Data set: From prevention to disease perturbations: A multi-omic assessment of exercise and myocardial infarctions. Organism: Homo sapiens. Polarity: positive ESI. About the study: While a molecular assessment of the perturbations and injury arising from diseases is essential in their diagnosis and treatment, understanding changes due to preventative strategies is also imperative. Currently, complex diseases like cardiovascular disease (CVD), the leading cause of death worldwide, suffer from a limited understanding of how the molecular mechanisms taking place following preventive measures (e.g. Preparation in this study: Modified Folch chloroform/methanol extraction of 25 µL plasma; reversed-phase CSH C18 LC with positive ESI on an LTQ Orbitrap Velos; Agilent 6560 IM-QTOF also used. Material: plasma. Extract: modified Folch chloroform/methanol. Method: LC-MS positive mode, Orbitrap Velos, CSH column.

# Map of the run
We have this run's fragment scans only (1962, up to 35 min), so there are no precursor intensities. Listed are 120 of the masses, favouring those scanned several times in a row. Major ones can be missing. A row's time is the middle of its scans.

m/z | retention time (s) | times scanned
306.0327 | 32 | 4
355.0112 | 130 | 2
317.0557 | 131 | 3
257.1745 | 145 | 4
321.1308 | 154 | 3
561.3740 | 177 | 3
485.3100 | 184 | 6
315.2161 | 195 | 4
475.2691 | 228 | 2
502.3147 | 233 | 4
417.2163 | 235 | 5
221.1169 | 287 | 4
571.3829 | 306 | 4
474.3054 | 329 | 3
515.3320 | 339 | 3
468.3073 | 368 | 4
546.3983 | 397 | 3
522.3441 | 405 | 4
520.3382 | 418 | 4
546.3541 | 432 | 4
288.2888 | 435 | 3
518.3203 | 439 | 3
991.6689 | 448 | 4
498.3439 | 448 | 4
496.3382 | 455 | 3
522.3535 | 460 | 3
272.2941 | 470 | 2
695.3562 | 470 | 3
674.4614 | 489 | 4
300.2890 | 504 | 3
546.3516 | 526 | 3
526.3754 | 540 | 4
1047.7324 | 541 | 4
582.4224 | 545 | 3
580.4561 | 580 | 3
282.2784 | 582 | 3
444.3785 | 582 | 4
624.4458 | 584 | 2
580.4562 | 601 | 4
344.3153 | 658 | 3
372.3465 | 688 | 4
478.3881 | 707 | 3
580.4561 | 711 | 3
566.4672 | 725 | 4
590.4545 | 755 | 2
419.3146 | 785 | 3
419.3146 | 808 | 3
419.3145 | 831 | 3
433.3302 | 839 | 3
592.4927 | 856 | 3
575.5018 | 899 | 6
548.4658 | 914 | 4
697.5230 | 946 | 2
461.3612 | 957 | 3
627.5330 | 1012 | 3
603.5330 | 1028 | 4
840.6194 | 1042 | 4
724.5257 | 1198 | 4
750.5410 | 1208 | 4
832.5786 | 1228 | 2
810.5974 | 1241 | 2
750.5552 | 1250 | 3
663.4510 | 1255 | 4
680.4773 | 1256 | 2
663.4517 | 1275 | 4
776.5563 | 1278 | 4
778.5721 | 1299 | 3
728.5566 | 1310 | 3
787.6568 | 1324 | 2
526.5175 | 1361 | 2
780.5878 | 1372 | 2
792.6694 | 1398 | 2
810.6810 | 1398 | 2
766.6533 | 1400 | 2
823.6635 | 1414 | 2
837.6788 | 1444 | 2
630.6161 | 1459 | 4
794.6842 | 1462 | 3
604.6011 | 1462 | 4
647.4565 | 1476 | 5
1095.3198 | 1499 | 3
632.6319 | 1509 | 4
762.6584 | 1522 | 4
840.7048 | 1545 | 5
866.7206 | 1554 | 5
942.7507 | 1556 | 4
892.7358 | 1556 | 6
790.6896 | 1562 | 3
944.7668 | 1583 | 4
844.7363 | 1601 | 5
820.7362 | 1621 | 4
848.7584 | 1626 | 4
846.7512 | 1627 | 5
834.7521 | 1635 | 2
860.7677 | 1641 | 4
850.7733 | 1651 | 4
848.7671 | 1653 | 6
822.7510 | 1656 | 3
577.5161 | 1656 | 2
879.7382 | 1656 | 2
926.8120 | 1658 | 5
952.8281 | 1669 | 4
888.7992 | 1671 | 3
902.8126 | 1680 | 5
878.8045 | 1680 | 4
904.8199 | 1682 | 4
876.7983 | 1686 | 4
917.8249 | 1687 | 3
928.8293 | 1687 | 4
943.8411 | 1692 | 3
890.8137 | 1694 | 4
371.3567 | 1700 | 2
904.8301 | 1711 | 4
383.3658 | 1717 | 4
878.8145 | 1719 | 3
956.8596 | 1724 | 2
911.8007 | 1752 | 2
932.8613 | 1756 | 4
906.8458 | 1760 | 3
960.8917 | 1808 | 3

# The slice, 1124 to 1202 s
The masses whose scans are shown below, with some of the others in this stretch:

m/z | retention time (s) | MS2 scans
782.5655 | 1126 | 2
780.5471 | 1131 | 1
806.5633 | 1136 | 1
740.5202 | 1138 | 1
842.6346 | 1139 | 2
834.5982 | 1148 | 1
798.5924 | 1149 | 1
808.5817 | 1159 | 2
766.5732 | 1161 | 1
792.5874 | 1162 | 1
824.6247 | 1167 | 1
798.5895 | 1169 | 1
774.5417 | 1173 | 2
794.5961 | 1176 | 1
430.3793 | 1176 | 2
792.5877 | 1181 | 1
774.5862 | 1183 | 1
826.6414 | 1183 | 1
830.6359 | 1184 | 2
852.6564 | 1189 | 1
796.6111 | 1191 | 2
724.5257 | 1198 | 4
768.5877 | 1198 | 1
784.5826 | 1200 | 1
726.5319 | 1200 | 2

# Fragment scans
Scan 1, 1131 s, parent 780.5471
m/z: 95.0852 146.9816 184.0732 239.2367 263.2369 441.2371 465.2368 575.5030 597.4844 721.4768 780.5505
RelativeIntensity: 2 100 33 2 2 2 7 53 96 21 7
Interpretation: Likely formula C42H80NO8P ([M+Na]+, ion C42H80NNaO8P+). Confidence 0.83.
Peak assignments:
m/z 146.9816 C2H5NaO4P+
m/z 465.2368 C23H39NaO6P+
m/z 575.5030 C37H67O4+
m/z 721.4768 C39H71NaO8P+ (loss of C3H9N)
m/z 780.5505 C42H80NNaO8P+ precursor

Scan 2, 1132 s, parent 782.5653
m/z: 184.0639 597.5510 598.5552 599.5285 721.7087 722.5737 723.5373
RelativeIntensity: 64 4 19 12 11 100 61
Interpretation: Tentative composition C44H81NO8P+. A better scan would help confirm this.

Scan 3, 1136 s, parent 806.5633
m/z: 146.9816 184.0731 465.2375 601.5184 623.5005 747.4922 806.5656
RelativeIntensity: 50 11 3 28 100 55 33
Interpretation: Likely the lipid PC 36:3 (C44H82NO8P, [M+Na]+). Confidence 0.84.
Peak assignments:
m/z 146.9816 C2H5NaO4P+
m/z 601.5184 C39H69O4+
m/z 747.4922 C41H73NaO8P+ (loss of C3H9N)
m/z 806.5656 C44H82NNaO8P+ precursor

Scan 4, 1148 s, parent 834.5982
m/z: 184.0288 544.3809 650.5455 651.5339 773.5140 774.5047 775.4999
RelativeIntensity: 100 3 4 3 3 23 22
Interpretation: Tentative composition C48H85NO8P+. A better scan would help confirm this. Confidence 0.70.
Peak assignments:
m/z 184.0288 C8H9O3P+•

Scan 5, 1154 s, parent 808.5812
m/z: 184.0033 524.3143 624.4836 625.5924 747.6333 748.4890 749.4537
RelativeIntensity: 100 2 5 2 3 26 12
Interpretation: Tentatively the lipid PC 38:5 (C46H82NO8P, [M+H]+). Confidence 0.56.

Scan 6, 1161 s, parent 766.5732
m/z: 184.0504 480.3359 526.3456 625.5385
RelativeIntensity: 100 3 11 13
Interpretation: Tentative composition C44H81NO7P+. A better scan would help confirm this.

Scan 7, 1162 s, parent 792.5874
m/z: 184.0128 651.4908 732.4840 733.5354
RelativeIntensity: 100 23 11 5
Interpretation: Likely the lipid PC 38:4 (C46H84NO8P, [M+H-H2O]+). Confidence 0.74.

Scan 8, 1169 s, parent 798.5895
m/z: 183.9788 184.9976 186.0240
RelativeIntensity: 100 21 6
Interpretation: Tentative composition C45H83NO8P+.

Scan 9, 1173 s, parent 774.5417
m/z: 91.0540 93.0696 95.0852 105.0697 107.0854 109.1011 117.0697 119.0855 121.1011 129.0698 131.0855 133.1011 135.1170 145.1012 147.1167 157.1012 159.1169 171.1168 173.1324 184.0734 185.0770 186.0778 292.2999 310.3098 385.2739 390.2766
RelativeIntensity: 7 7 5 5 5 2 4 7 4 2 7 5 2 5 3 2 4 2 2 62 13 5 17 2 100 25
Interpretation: Composition C45H77NO7P+; not identified further. Confidence 1.00.
Peak assignments:
m/z 91.0540 C7H7+
m/z 93.0696 C7H9+
m/z 95.0852 C7H11+
m/z 105.0697 C8H9+
m/z 107.0854 C8H11+
m/z 119.0855 C9H11+
m/z 121.1011 C9H13+
m/z 131.0855 C10H11+
m/z 133.1011 C10H13+
m/z 145.1012 C11H13+
m/z 184.0734 C5H15NO4P+
m/z 292.2999 C20H38N+
m/z 385.2739 C25H37O3+
m/z 390.2766 C20H41NO4P+

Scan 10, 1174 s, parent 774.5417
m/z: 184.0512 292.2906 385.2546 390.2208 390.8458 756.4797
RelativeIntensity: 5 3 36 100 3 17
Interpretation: Tentative composition C45H77NO7P+. Confidence 0.61.
Peak assignments:
m/z 390.2208 C29H28N+

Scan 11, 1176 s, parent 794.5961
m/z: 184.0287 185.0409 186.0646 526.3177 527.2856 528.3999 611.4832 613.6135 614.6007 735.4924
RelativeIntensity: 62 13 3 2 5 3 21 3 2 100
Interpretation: Tentative composition C46H83NO7P+. What was isolated is the M+2 isotope of that ion.

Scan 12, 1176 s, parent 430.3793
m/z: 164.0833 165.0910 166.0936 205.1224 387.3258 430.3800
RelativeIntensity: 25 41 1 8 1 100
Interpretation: Fragments with one fitting formula: 165.0910 C10H13O2+. Formula candidates: C25H53NO2P+ 0.20.

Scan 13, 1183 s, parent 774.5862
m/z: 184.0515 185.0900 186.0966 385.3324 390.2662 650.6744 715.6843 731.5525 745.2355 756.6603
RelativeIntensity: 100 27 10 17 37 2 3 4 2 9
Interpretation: Tentative composition C46H80NO8+. A better scan would help confirm this. Confidence 0.71.
Peak assignments:
m/z 184.0515 C12H8O2+•
m/z 385.3324 C23H45O4+

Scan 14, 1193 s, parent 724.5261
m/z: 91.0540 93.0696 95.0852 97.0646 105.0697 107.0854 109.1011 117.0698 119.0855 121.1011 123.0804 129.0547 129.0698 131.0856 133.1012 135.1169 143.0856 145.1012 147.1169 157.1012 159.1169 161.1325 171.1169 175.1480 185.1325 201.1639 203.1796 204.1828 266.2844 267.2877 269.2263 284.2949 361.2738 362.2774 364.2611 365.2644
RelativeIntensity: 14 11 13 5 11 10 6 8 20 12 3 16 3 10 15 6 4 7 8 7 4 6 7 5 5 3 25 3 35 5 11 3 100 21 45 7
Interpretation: Composition C41H75NO7P+; not identified further. Confidence 1.00.
Peak assignments:
m/z 91.0540 C7H7+
m/z 93.0696 C7H9+
m/z 95.0852 C7H11+
m/z 97.0646 C6H9O+
m/z 105.0697 C8H9+
m/z 107.0854 C8H11+
m/z 109.1011 C8H13+
m/z 117.0698 C9H9+
m/z 119.0855 C9H11+
m/z 121.1011 C9H13+
m/z 129.0547 C6H9O3+
m/z 131.0856 C10H11+
m/z 133.1012 C10H13+
m/z 135.1169 C10H15+
m/z 145.1012 C11H13+
m/z 147.1169 C11H15+
m/z 157.1012 C12H13+
m/z 159.1169 C12H15+
m/z 161.1325 C12H17+
m/z 171.1169 C13H15+
m/z 175.1480 C13H19+
m/z 185.1325 C14H17+
m/z 203.1796 C15H23+
m/z 266.2844 C18H36N+
m/z 269.2263 C20H29+
m/z 361.2738 C23H37O3+
m/z 364.2611 C18H39NO4P+

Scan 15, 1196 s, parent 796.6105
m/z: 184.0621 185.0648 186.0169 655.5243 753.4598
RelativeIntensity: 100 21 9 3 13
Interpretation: Tentative composition C46H85NO7P+. What was isolated is the M+2 isotope of that ion.

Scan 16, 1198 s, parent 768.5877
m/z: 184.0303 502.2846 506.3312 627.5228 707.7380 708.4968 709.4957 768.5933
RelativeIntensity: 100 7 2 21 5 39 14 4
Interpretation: Likely formula C44H82NO7P ([M+H]+, ion C44H83NO7P+). Confidence 0.81.
Peak assignments:
m/z 627.5228 C40H69NO4+•
m/z 768.5933 C44H83NO7P+ precursor

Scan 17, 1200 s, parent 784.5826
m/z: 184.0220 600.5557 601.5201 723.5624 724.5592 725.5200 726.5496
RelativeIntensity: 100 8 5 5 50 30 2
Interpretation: Tentative composition C44H83NO8P+. A better scan would help confirm this.

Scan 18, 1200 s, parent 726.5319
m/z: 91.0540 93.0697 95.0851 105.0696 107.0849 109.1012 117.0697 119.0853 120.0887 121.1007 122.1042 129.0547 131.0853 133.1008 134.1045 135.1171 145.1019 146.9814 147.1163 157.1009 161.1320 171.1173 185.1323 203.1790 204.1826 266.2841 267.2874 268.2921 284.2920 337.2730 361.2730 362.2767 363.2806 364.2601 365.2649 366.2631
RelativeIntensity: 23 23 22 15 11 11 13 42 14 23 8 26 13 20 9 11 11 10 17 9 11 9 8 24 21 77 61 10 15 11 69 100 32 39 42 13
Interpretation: Tentative composition C41H75NO7P+. Confidence 0.86. Class: Glycerophospholipids. What was isolated is the M+2 isotope of that ion.

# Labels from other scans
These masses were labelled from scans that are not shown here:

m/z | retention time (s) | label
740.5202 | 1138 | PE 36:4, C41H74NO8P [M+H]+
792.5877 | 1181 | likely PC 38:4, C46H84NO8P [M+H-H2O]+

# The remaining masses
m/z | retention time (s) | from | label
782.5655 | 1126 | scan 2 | tentatively C44H81NO8P+
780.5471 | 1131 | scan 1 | probably C42H80NO8P [M+Na]+
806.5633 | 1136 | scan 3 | likely PC 36:3, C44H82NO8P [M+Na]+
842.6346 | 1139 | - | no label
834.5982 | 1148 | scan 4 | tentatively C48H85NO8P+
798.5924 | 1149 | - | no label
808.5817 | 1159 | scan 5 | tentatively PC 38:5, C46H82NO8P [M+H]+
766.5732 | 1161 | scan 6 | tentatively C44H81NO7P+
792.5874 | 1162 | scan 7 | likely PC 38:4, C46H84NO8P [M+H-H2O]+
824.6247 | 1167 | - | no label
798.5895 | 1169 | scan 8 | perhaps an isotope peak of C45H83NO8P+
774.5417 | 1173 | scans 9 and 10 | C45H77NO7P+
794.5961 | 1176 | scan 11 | perhaps an isotope peak of C46H83NO7P+
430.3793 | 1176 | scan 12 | no label
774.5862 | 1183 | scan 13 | tentatively C46H80NO8+
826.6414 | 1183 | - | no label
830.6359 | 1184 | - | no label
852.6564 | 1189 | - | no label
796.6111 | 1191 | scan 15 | perhaps an isotope peak of C46H85NO7P+
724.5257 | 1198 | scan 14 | C41H75NO7P+
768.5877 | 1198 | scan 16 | probably C44H82NO7P [M+H]+
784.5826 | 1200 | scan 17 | tentatively C44H83NO8P+
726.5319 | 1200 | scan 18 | perhaps an isotope peak of C41H75NO7P+